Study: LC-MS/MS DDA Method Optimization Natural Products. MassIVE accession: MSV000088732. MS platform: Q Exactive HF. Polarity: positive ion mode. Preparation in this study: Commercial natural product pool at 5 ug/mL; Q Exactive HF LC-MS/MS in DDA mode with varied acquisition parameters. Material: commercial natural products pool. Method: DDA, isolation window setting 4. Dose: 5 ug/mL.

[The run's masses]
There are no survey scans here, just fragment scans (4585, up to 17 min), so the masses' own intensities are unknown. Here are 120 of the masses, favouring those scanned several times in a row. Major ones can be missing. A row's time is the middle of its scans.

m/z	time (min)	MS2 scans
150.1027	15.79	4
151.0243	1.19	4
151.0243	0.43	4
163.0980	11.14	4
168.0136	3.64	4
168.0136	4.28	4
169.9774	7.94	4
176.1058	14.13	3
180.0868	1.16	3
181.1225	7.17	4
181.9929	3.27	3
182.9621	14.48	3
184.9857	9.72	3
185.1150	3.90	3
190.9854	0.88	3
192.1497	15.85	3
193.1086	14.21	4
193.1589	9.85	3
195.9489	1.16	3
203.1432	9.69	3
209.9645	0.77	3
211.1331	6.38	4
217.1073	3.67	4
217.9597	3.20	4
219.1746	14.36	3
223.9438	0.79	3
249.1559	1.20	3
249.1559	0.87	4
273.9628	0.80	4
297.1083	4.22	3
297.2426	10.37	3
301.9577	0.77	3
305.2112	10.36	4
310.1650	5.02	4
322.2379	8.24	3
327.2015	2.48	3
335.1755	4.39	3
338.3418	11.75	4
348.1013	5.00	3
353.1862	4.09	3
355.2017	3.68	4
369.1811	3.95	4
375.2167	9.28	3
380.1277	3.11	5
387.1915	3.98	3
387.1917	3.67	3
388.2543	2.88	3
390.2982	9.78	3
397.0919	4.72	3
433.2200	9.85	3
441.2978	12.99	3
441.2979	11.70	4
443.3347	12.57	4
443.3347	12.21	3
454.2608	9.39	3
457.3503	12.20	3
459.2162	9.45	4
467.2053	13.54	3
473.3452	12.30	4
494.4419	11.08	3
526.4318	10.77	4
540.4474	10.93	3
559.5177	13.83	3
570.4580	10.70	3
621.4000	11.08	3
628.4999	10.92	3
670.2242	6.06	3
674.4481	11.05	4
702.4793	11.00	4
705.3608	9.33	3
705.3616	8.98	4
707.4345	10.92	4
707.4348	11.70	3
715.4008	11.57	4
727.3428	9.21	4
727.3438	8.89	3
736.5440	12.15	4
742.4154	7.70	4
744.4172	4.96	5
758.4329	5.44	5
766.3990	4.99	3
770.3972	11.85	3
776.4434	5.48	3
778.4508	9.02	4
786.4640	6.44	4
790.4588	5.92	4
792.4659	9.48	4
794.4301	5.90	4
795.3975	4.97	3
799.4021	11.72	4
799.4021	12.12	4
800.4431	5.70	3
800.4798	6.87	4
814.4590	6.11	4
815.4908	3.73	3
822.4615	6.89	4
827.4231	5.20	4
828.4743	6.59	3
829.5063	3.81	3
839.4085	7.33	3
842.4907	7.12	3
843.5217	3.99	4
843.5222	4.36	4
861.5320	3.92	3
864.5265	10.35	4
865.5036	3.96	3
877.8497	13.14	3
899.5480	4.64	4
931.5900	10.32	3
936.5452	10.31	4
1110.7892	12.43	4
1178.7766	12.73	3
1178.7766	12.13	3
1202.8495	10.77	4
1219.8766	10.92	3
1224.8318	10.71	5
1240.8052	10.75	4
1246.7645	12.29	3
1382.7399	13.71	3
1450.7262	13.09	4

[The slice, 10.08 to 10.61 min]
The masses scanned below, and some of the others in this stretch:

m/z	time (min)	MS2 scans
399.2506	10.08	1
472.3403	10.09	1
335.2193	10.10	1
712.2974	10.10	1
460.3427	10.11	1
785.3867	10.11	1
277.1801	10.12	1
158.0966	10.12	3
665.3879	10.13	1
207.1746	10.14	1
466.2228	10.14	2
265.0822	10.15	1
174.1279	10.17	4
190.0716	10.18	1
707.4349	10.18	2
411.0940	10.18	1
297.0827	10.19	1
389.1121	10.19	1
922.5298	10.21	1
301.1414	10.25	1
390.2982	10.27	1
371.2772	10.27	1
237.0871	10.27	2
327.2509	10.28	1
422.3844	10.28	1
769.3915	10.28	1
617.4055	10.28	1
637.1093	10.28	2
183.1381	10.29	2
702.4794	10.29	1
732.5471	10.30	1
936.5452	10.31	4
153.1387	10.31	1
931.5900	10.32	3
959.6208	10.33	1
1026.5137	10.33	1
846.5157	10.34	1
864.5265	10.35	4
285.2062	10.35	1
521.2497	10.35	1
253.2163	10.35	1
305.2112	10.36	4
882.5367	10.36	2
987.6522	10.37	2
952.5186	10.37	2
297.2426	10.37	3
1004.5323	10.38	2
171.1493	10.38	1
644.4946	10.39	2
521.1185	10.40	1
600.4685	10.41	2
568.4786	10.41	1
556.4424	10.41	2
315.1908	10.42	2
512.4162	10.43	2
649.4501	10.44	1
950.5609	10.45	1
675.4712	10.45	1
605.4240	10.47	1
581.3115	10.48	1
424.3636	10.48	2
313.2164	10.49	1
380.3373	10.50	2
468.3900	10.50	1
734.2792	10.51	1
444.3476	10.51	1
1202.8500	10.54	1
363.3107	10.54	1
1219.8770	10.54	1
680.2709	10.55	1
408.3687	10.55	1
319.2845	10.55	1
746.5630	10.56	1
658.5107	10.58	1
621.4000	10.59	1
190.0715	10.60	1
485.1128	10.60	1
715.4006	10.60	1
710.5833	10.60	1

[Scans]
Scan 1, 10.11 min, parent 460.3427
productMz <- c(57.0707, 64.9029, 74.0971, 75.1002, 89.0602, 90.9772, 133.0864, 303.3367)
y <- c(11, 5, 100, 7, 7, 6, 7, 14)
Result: The ion is C28H46NO4+. Another ion of the same compound would help confirm this.
Peak assignments: m/z 57.0707 C4H9+ | m/z 74.0971 C4H12N+

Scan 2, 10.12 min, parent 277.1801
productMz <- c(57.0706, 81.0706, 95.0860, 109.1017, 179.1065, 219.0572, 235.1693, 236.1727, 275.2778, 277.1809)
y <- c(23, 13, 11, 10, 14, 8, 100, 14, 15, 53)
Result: The ion is C17H25O3+. Possibly formed in the source.
Peak assignments: m/z 57.0706 C4H9+ | m/z 81.0706 C6H9+ | m/z 95.0860 C7H11+ | m/z 109.1017 C8H13+ | m/z 179.1065 C11H15O2+ loss of C6H10O | m/z 235.1693 C15H23O2+ loss of C2H2O | m/z 277.1809 C17H25O3+ precursor

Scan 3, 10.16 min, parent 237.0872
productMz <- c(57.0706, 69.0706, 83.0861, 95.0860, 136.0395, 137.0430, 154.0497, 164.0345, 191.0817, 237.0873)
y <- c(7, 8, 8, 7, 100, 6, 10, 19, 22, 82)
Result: The ion is C11H13N2O4+.
Peak assignments: m/z 57.0706 C4H9+ | m/z 69.0706 C5H9+ | m/z 95.0860 C7H11+ | m/z 136.0395 C7H6NO2+ | m/z 154.0497 C7H8NO3+ loss of C4H5NO | m/z 164.0345 C8H6NO3+ loss of C3H7NO | m/z 191.0817 C10H11N2O2+ loss of CH2O2 | m/z 237.0873 C11H13N2O4+ precursor

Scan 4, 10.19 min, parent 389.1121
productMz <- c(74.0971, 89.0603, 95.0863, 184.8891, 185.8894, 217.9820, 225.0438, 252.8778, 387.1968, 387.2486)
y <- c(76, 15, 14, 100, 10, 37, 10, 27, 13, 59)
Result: Small ions: 89.0603 C4H9O2+.

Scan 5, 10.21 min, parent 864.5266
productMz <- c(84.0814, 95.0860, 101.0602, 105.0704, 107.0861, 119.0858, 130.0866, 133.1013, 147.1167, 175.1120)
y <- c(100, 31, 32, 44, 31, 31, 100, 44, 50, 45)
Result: Tentative composition C50H74NO11+.
Peak assignments: m/z 84.0814 C5H10N+ | m/z 95.0860 C7H11+ | m/z 101.0602 C5H9O2+ | m/z 105.0704 C8H9+ | m/z 107.0861 C8H11+ | m/z 119.0858 C9H11+ | m/z 130.0866 C6H12NO2+ | m/z 133.1013 C10H13+ | m/z 147.1167 C11H15+ | m/z 175.1120 C12H15O+
Chance of each structure for C50H77NO13 [M+H-2H2O]+: COC1CC(CC(C)C2CC(=O)C(C)C=C(C)C(O)C(OC)C(=O)C(C)CC(C)C=CC=CC=C(C)C(O)CC3CCC(C)C(O)(O3)C(=O)C(=O)N3CCCCC3C(=O)O2)CCC1O 0.17 | 41-O-demethylrapamycin, COC1CC2CCC(C)C(O)(O2)C(=O)C(=O)N2CCCCC2C(=O)OC(C(C)CC2CCC(O)C(O)C2)CC(=O)C(C)C=C(C)C(O)C(OC)C(=O)C(C)CC(C)C=CC=CC=C1C 0.03 | none of these 0.80

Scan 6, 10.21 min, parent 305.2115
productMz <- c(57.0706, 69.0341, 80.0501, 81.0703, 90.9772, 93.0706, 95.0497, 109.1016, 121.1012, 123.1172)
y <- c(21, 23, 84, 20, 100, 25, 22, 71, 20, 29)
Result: Ion C19H29O3+, likely [M+H]+ of C19H28O3; structure open.
Peak assignments: m/z 57.0706 C4H9+ | m/z 69.0341 C4H5O+ | m/z 81.0703 C6H9+ | m/z 93.0706 C7H9+ | m/z 95.0497 C6H7O+ | m/z 109.1016 C8H13+ | m/z 121.1012 C9H13+ | m/z 123.1172 C9H15+

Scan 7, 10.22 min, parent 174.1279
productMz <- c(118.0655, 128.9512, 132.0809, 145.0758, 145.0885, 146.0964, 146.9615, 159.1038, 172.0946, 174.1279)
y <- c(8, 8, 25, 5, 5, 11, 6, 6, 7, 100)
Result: Ion C12H16N+, likely [M+H]+ of C12H15N; structure open.
Peak assignments: m/z 118.0655 C8H8N+ loss of C4H8 | m/z 132.0809 C9H10N+ loss of C3H6 | m/z 145.0885 C10H11N+• | m/z 146.0964 C10H12N+ loss of C2H4 | m/z 159.1038 C11H13N+• | m/z 174.1279 C12H16N+ precursor
Chance of each structure for C12H15N [M+H]+: 2,2,4-Trimethyl-1,2-dihydroquinoline, CC1=CC(C)(C)Nc2ccccc21 0.26 | none of these 0.74

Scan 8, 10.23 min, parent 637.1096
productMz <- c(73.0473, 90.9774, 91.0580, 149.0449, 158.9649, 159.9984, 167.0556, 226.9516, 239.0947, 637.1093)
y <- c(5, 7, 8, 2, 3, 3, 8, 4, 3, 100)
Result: Small ions: 149.0449 C5H9O5+.

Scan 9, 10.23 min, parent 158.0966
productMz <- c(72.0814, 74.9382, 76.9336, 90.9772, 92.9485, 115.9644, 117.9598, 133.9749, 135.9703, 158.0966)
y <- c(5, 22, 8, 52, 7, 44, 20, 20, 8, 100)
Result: No annotation.

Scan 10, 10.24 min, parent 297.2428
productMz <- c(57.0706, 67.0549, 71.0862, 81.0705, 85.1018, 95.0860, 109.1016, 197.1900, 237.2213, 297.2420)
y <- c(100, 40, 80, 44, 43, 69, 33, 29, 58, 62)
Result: The ion is C18H33O3+.
Peak assignments: m/z 57.0706 C4H9+ | m/z 67.0549 C5H7+ | m/z 71.0862 C5H11+ | m/z 81.0705 C6H9+ | m/z 85.1018 C6H13+ | m/z 95.0860 C7H11+ | m/z 109.1016 C8H13+ | m/z 197.1900 C13H25O+ | m/z 237.2213 C16H29O+ loss of C2H4O2 | m/z 297.2420 C18H33O3+ precursor

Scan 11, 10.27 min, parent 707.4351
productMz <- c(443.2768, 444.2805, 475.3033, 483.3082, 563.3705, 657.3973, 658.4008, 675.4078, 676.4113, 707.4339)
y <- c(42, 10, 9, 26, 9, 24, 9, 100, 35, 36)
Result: Ion C37H64NaO11+, likely [M+Na]+ of C37H64O11; structure open. Likely class: Fatty Acyls.
Peak assignments: m/z 443.2768 C25H40NaO5+ | m/z 475.3033 C26H44NaO6+ | m/z 483.3082 C28H44NaO5+ | m/z 675.4078 C36H60NaO10+ loss of CH4O | m/z 707.4339 C37H64NaO11+ precursor

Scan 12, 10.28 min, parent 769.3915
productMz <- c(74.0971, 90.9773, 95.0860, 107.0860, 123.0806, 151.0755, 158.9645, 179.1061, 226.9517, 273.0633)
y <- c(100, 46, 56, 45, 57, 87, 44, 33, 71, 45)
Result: Tentative composition C41H57N2O12+.
Peak assignments: m/z 74.0971 C4H12N+ | m/z 95.0860 C7H11+ | m/z 107.0860 C8H11+ | m/z 123.0806 C8H11O+ | m/z 151.0755 C9H11O2+ | m/z 179.1061 C11H15O2+ | m/z 273.0633 C14H11NO5+•

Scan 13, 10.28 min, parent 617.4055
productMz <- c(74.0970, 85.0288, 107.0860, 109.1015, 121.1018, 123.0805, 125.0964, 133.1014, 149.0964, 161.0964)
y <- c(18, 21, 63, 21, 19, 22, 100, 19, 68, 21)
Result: Tentative composition C36H57O8+.
Peak assignments: m/z 85.0288 C4H5O2+ | m/z 107.0860 C8H11+ | m/z 109.1015 C8H13+ | m/z 121.1018 C9H13+ | m/z 123.0805 C8H11O+ | m/z 125.0964 C8H13O+ | m/z 133.1014 C10H13+ | m/z 149.0964 C10H13O+ | m/z 161.0964 C11H13O+

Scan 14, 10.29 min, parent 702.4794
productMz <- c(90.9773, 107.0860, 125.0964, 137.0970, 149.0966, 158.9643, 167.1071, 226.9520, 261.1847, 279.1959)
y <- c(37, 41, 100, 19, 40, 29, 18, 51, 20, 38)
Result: Ion C37H68NO11+, likely [M+NH4]+ of C37H64O11; structure open. Likely class: Fatty Acyls.
Peak assignments: m/z 107.0860 C8H11+ | m/z 125.0964 C8H13O+ | m/z 137.0970 C9H13O+ | m/z 149.0966 C10H13O+ | m/z 167.1071 C10H15O2+ | m/z 261.1847 C17H25O2+ | m/z 279.1959 C17H27O3+
Chance of each structure for C37H64O11 [M+NH4]+: CCC1(C2OC(C3OC(O)(CO)C(C)CC3C)CC2C)CCC(C2(C)CCC3(CC(O)C(C)C(C(C)C(OC)C(C)C(=O)OC)O3)O2)O1 0.12 | CCC1(C2OC(C3OC(CO)(OC)C(C)CC3C)CC2C)CCC(C2(C)CCC3(CC(O)C(C)C(C(C)C(OC)C(C)C(=O)O)O3)O2)O1 0.04 | CCC1(C2CCC(CC)(C3OC(C4OC(O)(CO)C(C)CC4C)CC3C)O2)CCC2(CC(O)C(C)C(C(C)C(OC)C(C)C(=O)O)O2)O1 0.03 | none of these 0.81

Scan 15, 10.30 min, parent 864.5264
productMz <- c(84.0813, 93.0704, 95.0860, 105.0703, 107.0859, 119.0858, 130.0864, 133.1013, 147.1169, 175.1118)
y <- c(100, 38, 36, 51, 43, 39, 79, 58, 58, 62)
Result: Tentative composition C50H74NO11+.
Peak assignments: m/z 84.0813 C5H10N+ | m/z 93.0704 C7H9+ | m/z 95.0860 C7H11+ | m/z 105.0703 C8H9+ | m/z 107.0859 C8H11+ | m/z 119.0858 C9H11+ | m/z 130.0864 C6H12NO2+ | m/z 133.1013 C10H13+ | m/z 147.1169 C11H15+ | m/z 175.1118 C12H15O+
Chance of each structure for C50H77NO13 [M+H-2H2O]+: COC1CC(CC(C)C2CC(=O)C(C)C=C(C)C(O)C(OC)C(=O)C(C)CC(C)C=CC=CC=C(C)C(O)CC3CCC(C)C(O)(O3)C(=O)C(=O)N3CCCCC3C(=O)O2)CCC1O 0.17 | 41-O-demethylrapamycin, COC1CC2CCC(C)C(O)(O2)C(=O)C(=O)N2CCCCC2C(=O)OC(C(C)CC2CCC(O)C(O)C2)CC(=O)C(C)C=C(C)C(O)C(OC)C(=O)C(C)CC(C)C=CC=CC=C1C 0.03 | none of these 0.80

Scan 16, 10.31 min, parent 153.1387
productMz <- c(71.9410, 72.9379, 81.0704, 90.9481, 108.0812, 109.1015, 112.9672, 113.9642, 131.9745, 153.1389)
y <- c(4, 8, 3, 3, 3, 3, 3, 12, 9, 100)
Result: The ion is C9H17N2+. Another ion of the same compound would help confirm this.

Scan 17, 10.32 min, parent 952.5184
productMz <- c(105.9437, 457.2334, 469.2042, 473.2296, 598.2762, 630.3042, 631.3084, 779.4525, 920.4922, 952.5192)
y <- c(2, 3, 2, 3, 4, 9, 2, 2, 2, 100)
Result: Tentative composition C51H79KNO13+.
Peak assignments: m/z 473.2296 C25H38KO6+ | m/z 598.2762 C28H47KO11+• | m/z 630.3042 C32H49KNO9+ | m/z 920.4922 C50H75KNO12+ loss of CH4O | m/z 952.5192 C51H79KNO13+ precursor

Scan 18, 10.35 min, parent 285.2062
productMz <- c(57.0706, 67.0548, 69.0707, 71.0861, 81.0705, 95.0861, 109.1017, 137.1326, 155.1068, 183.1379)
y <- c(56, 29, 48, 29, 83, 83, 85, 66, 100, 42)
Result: Ion C16H29O4+, likely [M+H]+ of C16H28O4; structure open.
Peak assignments: m/z 57.0706 C4H9+ | m/z 67.0548 C5H7+ | m/z 69.0707 C5H9+ | m/z 71.0861 C5H11+ | m/z 81.0705 C6H9+ | m/z 95.0861 C7H11+ | m/z 109.1017 C8H13+ | m/z 137.1326 C10H17+ | m/z 155.1068 C9H15O2+ | m/z 183.1379 C11H19O2+

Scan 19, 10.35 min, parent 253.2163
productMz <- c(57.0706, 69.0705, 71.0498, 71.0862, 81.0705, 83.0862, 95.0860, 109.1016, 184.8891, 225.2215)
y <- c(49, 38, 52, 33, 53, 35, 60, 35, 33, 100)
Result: The ion is C16H29O2+. Likely class: Fatty Acyls.
Peak assignments: m/z 57.0706 C4H9+ | m/z 69.0705 C5H9+ | m/z 71.0498 C4H7O+ | m/z 71.0862 C5H11+ | m/z 81.0705 C6H9+ | m/z 83.0862 C6H11+ | m/z 95.0860 C7H11+ | m/z 109.1016 C8H13+ | m/z 225.2215 C15H29O+ loss of CO

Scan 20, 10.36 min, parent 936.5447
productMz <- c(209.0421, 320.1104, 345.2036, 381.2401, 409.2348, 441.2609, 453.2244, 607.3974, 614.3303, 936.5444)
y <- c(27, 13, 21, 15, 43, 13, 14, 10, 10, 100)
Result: The ion is C51H79NNaO13+. Likely class: Peptidomimetics.
Peak assignments: m/z 209.0421 C8H10NaO5+ | m/z 320.1104 C14H19NNaO6+ | m/z 345.2036 C19H30NaO4+ | m/z 381.2401 C23H34NaO3+ | m/z 409.2348 C24H34NaO4+ | m/z 441.2609 C25H38NaO5+ | m/z 453.2244 C25H34NaO6+ | m/z 607.3974 C36H56NaO6+ | m/z 614.3303 C32H49NNaO9+ | m/z 936.5444 C51H79NNaO13+ precursor

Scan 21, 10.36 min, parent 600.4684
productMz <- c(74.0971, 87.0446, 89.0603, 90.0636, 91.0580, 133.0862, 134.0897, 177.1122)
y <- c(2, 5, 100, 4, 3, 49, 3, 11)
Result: Likely Polidocanol, CCCCCCCCCCCCOCCOCCOCCOCCOCCOCCOCCOCCOCCO or a close isomer (C30H62O10, [M+NH4]+). Likely class: Organooxygen compounds.
Peak assignments: m/z 87.0446 C4H7O2+ | m/z 89.0603 C4H9O2+ | m/z 133.0862 C6H13O3+ | m/z 177.1122 C8H17O4+

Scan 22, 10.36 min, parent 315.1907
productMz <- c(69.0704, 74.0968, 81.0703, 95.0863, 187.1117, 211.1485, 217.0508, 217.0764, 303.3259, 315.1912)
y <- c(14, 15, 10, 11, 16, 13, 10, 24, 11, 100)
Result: Small ions: 81.0703 C6H9+, 74.0968 C4H12N+, 69.0704 C5H9+.

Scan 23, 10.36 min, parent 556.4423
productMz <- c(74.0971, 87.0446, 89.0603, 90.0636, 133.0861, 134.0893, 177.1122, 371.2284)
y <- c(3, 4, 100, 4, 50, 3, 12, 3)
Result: Likely Octaethylene glycol monododecyl ether, CCCCCCCCCCCCOCCOCCOCCOCCOCCOCCOCCOCCO or a close isomer (C28H58O9, [M+NH4]+). Likely class: Organooxygen compounds.
Peak assignments: m/z 89.0603 C4H9O2+ | m/z 133.0861 C6H13O3+ | m/z 177.1122 C8H17O4+

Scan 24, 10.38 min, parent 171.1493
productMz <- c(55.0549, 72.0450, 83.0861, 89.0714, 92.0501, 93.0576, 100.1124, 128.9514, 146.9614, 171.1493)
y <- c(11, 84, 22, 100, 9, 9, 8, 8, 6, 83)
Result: Ion C9H19N2O+, likely [M+H]+ of C9H18N2O; structure open.
Peak assignments: m/z 55.0549 C4H7+ | m/z 72.0450 C3H6NO+ loss of C6H13N | m/z 83.0861 C6H11+ loss of C3H8N2O | m/z 89.0714 C3H9N2O+ loss of C6H10 | m/z 92.0501 C6H6N+ | m/z 100.1124 C6H14N+ loss of C3H5NO | m/z 171.1493 C9H19N2O+ precursor
Chance of each structure for C9H18N2O [M+H]+: 3-Cyclohexyl-1,1-dimethylurea, CN(C)C(=O)NC1CCCCC1 0.15 | none of these 0.85

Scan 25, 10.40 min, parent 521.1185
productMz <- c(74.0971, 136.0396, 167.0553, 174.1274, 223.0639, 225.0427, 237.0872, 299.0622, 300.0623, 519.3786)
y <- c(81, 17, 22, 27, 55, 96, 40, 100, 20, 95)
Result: No confident match or formula.

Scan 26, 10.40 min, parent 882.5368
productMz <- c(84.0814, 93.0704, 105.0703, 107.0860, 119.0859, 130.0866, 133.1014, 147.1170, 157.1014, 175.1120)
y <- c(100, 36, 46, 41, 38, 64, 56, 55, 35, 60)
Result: Tentative composition C50H76NO12+.
Peak assignments: m/z 84.0814 C5H10N+ | m/z 93.0704 C7H9+ | m/z 105.0703 C8H9+ | m/z 107.0860 C8H11+ | m/z 119.0859 C9H11+ | m/z 130.0866 C6H12NO2+ | m/z 133.1014 C10H13+ | m/z 147.1170 C11H15+ | m/z 157.1014 C12H13+ | m/z 175.1120 C12H15O+
Chance of each structure: COC1CC(CC(C)C2CC(=O)C(C)=CC(C)C(O)C(OC)C(=O)C(C)CC(C)C=CC=CC=C(C)C(O)CC3CCC(C)C(O)(O3)C(=O)C(=O)N3CCCCC3C(=O)O2)CCC1O as [M+H-H2O]+ 0.18 | COC1CC(CC(C)C2CC(=O)C(C)C=C(C)C(O)C(OC)C(=O)C(C)CC(C)C=CC=CC=C(C)C=CC3CCC(C)C(O)(O3)C(=O)C(=O)N3CCCCC3C(=O)O2)CCC1O as [M+H]+ 0.05 | 41-O-demethylrapamycin, COC1CC2CCC(C)C(O)(O2)C(=O)C(=O)N2CCCCC2C(=O)OC(C(C)CC2CCC(O)C(O)C2)CC(=O)C(C)C=C(C)C(O)C(OC)C(=O)C(C)CC(C)C=CC=CC=C1C as [M+H-H2O]+ 0.03 | none of these 0.74

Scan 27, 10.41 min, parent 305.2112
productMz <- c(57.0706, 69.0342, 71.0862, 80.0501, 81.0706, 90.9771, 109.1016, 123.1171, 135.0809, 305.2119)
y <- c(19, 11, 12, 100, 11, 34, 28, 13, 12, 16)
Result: Ion C19H29O3+, likely [M+H]+ of C19H28O3; structure open.

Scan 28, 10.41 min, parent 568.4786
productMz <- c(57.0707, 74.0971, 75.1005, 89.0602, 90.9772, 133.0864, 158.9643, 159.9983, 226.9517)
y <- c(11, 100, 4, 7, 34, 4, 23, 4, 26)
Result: Tentative composition C30H66NO8+. The call may need more than this one scan.
Peak assignments: m/z 57.0707 C4H9+

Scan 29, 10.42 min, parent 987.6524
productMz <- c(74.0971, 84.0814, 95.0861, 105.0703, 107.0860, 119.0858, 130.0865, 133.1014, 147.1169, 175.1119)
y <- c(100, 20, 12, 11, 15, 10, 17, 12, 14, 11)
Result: [M+NH4]+ of C55H87NO13; a weak lead is CCOC1CCC(CC(C)C2CC(=O)C(C)C=C(C)C(OCC)C(OC)C(=O)C(C)CC(C)C=CC=CC=C(C)C(OC)CC3CCC(C)C(O)(O3)C(=O)C(=O)N3CCCCC3C(=O)O2)CC1OC or something close to it.
Peak assignments: m/z 74.0971 C4H12N+ | m/z 84.0814 C5H10N+ | m/z 95.0861 C7H11+ | m/z 105.0703 C8H9+ | m/z 107.0860 C8H11+ | m/z 119.0858 C9H11+ | m/z 130.0865 C6H12NO2+ | m/z 133.1014 C10H13+ | m/z 147.1169 C11H15+ | m/z 175.1119 C12H15O+
Chance of each structure for C55H87NO13 [M+NH4]+: CCCCOC1CCC(CC(C)C2CC(=O)C(C)C=C(C)C(O)C(OC)C(=O)C(C)CC(C)C=CC=CC=C(C)C(OC)CC3CCC(C)C(O)(O3)C(=O)C(=O)N3CCCCC3C(=O)O2)CC1OC 0.06 | CCOC1CCC(CC(C)C2CC(=O)C(C)C=C(C)C(OCC)C(OC)C(=O)C(C)CC(C)C=CC=CC=C(C)C(OC)CC3CCC(C)C(O)(O3)C(=O)C(=O)N3CCCCC3C(=O)O2)CC1OC 0.06 | C=C1C(C)CC(C)C=CC=CC=C(C)C(OC)CC2CCC(C)C(O)(O2)C(=O)C(=O)N2CCCCC2C(=O)OC(C(C)CC2CCC(OCCOC)C(OC)C2)CC(=O)C(C)C=C(C)C(O)C1OC 0.05 | CCCOC1CCC(CC(C)C2CC(=O)C(C)C=C(C)C(OC)C(OC)C(=O)C(C)CC(C)C=CC=CC=C(C)C(OC)CC3CCC(C)C(O)(O3)C(=O)C(=O)N3CCCCC3C(=O)O2)CC1OC 0.04 | none of these 0.79

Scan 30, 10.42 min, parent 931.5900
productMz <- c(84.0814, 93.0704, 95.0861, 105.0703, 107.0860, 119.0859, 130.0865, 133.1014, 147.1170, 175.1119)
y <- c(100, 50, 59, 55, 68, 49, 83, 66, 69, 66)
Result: Likely Rapamycin, COC1CC2CCC(C)C(O)(O2)C(=O)C(=O)N2CCCCC2C(=O)OC(C(C)CC2CCC(O)C(OC)C2)CC(=O)C(C)C=C(C)C(O)C(OC)C(=O)C(C)CC(C)C=CC=CC=C1C (C51H79NO13, [M+NH4]+). Likely class: Peptidomimetics.
Peak assignments: m/z 84.0814 C5H10N+ tetrahydropyridinium (piperidine type) | m/z 93.0704 C7H9+ | m/z 95.0861 C7H11+ | m/z 105.0703 C8H9+ | m/z 107.0860 C8H11+ | m/z 119.0859 C9H11+ | m/z 130.0865 C6H12NO2+ | m/z 133.1014 C10H13+ | m/z 147.1170 C11H15+ | m/z 175.1119 C12H15O+
Chance of each structure for C51H79NO13 [M+NH4]+: Rapamycin, COC1CC2CCC(C)C(O)(O2)C(=O)C(=O)N2CCCCC2C(=O)OC(C(C)CC2CCC(O)C(OC)C2)CC(=O)C(C)C=C(C)C(O)C(OC)C(=O)C(C)CC(C)C=CC=CC=C1C 0.78 | Seco Rapamycin, COC(CC1CCC(C)C(O)(C(=O)C(=O)N2CCCCC2C(=O)O)O1)C(C)=CC=CC=CC(C)CC(C)C(=O)C(OC)C(O)C(C)=CC(C)C(=O)C=CC(C)CC1CCC(O)C(OC)C1 0.04 | none of these 0.18

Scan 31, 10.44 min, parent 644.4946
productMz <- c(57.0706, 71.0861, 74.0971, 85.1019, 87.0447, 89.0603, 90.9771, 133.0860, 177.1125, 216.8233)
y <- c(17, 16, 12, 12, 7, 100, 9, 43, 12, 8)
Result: [M+NH4]+ of C32H66O11; a weak lead is CCCCCCCCCCCCOCCOCCOCCOCCOCCOCCOCCOCCOCCOCCO or something close to it. Likely class: Organooxygen compounds.
Peak assignments: m/z 57.0706 C4H9+ | m/z 71.0861 C5H11+ | m/z 85.1019 C6H13+ | m/z 87.0447 C4H7O2+ | m/z 89.0603 C4H9O2+ | m/z 133.0860 C6H13O3+ | m/z 177.1125 C8H17O4+

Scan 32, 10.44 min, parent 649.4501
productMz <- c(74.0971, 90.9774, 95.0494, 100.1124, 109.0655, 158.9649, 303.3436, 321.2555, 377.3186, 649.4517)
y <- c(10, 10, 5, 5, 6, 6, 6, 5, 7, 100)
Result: Comes out with scan 31, and together they fit one molecule, C32H66O11, as [M+NH4]+ there and [M+Na]+ here. That would make the ion C32H66NaO11+.

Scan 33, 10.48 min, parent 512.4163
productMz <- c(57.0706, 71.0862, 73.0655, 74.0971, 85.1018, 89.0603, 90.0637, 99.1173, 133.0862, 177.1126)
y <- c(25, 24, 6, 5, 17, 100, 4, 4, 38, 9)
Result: The ion is C26H58NO8+. Likely class: Organooxygen compounds.
Peak assignments: m/z 57.0706 C4H9+ | m/z 71.0862 C5H11+ | m/z 73.0655 C4H9O+ | m/z 85.1018 C6H13+ | m/z 89.0603 C4H9O2+ | m/z 133.0862 C6H13O3+ | m/z 177.1126 C8H17O4+

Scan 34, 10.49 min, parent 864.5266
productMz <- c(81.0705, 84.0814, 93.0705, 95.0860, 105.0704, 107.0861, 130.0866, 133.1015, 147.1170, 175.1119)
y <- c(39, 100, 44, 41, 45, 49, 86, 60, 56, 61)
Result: Tentative composition C50H74NO11+.
Peak assignments: m/z 81.0705 C6H9+ | m/z 84.0814 C5H10N+ | m/z 93.0705 C7H9+ | m/z 95.0860 C7H11+ | m/z 105.0704 C8H9+ | m/z 107.0861 C8H11+ | m/z 130.0866 C6H12NO2+ | m/z 133.1015 C10H13+ | m/z 147.1170 C11H15+ | m/z 175.1119 C12H15O+
Chance of each structure for C50H77NO13 [M+H-2H2O]+: COC1CC(CC(C)C2CC(=O)C(C)C=C(C)C(O)C(OC)C(=O)C(C)CC(C)C=CC=CC=C(C)C(O)CC3CCC(C)C(O)(O3)C(=O)C(=O)N3CCCCC3C(=O)O2)CCC1O 0.17 | 41-O-demethylrapamycin, COC1CC2CCC(C)C(O)(O2)C(=O)C(=O)N2CCCCC2C(=O)OC(C(C)CC2CCC(O)C(O)C2)CC(=O)C(C)C=C(C)C(O)C(OC)C(=O)C(C)CC(C)C=CC=CC=C1C 0.03 | none of these 0.80

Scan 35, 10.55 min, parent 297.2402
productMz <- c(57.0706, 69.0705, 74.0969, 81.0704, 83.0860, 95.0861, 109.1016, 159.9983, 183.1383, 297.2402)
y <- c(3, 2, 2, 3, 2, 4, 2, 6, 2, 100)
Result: The ion is C16H34NaO3+. Likely class: Organooxygen compounds. Another ion of the same compound would help confirm this.
Peak assignments: m/z 57.0706 C4H9+ | m/z 69.0705 C5H9+ | m/z 81.0704 C6H9+ | m/z 83.0860 C6H11+ | m/z 95.0861 C7H11+ | m/z 109.1016 C8H13+ | m/z 297.2402 C16H34NaO3+ precursor

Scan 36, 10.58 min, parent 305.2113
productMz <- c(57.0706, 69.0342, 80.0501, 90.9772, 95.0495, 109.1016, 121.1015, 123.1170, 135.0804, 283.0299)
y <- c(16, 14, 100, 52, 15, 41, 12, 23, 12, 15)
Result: Ion C19H29O3+, likely [M+H]+ of C19H28O3; structure open.

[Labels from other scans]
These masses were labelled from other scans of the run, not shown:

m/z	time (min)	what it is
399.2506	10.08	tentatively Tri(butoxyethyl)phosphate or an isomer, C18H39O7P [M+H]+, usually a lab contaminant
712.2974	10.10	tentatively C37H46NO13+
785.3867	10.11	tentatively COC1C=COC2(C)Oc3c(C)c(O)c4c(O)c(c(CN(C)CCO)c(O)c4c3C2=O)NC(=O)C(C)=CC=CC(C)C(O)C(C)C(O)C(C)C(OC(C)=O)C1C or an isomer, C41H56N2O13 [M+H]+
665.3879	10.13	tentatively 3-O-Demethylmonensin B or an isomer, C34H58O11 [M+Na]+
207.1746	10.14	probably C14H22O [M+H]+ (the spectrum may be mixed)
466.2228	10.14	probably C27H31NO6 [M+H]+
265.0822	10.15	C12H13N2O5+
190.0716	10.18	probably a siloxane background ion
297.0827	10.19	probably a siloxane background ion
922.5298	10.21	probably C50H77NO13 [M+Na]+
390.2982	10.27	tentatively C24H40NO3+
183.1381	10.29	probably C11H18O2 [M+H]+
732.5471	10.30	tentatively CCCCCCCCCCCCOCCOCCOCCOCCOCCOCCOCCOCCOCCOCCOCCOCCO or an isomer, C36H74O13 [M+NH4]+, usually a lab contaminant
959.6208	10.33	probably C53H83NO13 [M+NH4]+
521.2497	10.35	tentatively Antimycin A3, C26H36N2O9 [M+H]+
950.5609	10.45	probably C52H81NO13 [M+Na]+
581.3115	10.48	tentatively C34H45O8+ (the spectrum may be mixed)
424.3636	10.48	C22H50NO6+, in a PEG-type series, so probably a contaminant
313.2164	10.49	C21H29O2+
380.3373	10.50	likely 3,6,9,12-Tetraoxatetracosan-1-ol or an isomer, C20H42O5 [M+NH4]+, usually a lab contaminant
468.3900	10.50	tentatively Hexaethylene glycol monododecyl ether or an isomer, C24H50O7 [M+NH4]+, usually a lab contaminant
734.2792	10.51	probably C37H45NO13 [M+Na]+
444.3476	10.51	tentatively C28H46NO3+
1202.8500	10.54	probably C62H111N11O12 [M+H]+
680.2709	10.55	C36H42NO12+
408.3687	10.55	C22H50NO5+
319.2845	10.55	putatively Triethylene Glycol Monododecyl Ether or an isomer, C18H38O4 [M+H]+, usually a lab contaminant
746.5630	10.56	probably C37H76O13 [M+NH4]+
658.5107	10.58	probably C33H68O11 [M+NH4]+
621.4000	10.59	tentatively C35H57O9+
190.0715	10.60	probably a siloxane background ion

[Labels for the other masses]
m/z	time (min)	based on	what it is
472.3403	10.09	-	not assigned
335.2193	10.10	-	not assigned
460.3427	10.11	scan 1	probably C28H46NO4+
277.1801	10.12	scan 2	C17H25O3+
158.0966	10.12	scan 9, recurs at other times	not assigned (perhaps background, or a peak's tail)
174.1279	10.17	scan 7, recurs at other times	probably C12H15N [M+H]+ (perhaps background, or a peak's tail)
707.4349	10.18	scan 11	probably C37H64O11 [M+Na]+
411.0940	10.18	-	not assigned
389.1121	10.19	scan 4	not assigned
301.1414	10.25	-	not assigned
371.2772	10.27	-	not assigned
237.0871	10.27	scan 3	C11H13N2O4+
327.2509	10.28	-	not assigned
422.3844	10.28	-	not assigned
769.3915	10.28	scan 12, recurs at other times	tentatively C41H57N2O12+ (perhaps background, or a peak's tail)
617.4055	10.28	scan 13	tentatively C36H57O8+
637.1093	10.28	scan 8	not assigned
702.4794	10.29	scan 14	probably C37H64O11 [M+NH4]+
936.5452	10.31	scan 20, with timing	probably [M+Na]+ of the molecule that gives 931.5900 (likely Rapamycin)
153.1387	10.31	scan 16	probably C9H17N2+
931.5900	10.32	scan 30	likely Rapamycin, C51H79NO13 [M+NH4]+
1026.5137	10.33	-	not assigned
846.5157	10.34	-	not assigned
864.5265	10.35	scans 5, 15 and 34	tentatively C50H74NO11+
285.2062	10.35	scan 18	probably C16H28O4 [M+H]+
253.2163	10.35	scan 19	C16H29O2+
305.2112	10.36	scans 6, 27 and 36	probably C19H28O3 [M+H]+
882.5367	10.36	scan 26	tentatively C50H76NO12+
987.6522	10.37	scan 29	tentatively CCOC1CCC(CC(C)C2CC(=O)C(C)C=C(C)C(OCC)C(OC)C(=O)C(C)CC(C)C=CC=CC=C(C)C(OC)CC3CCC(C)C(O)(O3)C(=O)C(=O)N3CCCCC3C(=O)O2)CC1OC or an isomer, C55H87NO13 [M+NH4]+
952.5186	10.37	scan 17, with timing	probably [M+K]+ of the molecule that gives 931.5900 (likely Rapamycin)
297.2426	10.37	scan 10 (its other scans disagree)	C18H33O3+
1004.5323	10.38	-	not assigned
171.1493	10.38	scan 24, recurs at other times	probably C9H18N2O [M+H]+ (perhaps background, or a peak's tail)
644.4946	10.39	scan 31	tentatively CCCCCCCCCCCCOCCOCCOCCOCCOCCOCCOCCOCCOCCOCCO or an isomer, C32H66O11 [M+NH4]+, usually a lab contaminant
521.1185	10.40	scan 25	not assigned
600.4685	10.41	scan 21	likely Polidocanol or an isomer, C30H62O10 [M+NH4]+, usually a lab contaminant
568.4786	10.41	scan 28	tentatively C30H66NO8+
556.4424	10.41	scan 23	likely Octaethylene glycol monododecyl ether or an isomer, C28H58O9 [M+NH4]+, usually a lab contaminant
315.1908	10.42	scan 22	not assigned
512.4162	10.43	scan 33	C26H58NO8+, in a PEG-type series, so probably a contaminant
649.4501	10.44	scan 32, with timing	probably [M+Na]+ of the molecule that gives 644.4946 (tentatively CCCCCCCCCCCCOCCOCCOCCOCCOCCOCCOCCOCCOCCOCCO or an isomer), usually a lab contaminant
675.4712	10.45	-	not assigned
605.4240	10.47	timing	probably [M+Na]+ of the molecule that gives 600.4685 (likely Polidocanol or an isomer), usually a lab contaminant
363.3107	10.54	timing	probably [M+H]+ of the molecule that gives 380.3373 (likely 3,6,9,12-Tetraoxatetracosan-1-ol or an isomer), usually a lab contaminant
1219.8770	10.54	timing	probably [M+NH4]+ of the molecule that gives 1202.8500 (C62H111N11O12)
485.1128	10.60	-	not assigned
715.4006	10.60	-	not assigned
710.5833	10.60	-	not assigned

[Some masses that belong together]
- At 10.32 min, 3 masses probably come from one molecule, likely Rapamycin (C51H79NO13): 931.5900 [M+NH4]+, 936.5452 [M+Na]+ and 952.5186 [M+K]+.
- At 10.39 min, 2 masses probably come from one molecule, tentatively CCCCCCCCCCCCOCCOCCOCCOCCOCCOCCOCCOCCOCCOCCO or an isomer (C32H66O11), usually a lab contaminant: 644.4946 [M+NH4]+ and 649.4501 [M+Na]+.
- At 10.41 min, 2 masses probably come from one molecule, likely Polidocanol or an isomer (C30H62O10), usually a lab contaminant: 600.4685 [M+NH4]+ and 605.4240 [M+Na]+.
- At 10.50 min, 2 masses probably come from one molecule, likely 3,6,9,12-Tetraoxatetracosan-1-ol or an isomer (C20H42O5), usually a lab contaminant: 380.3373 [M+NH4]+ and 363.3107 [M+H]+.
- At 10.54 min, 2 masses probably come from one molecule, C62H111N11O12: 1202.8500 [M+H]+ and 1219.8770 [M+NH4]+.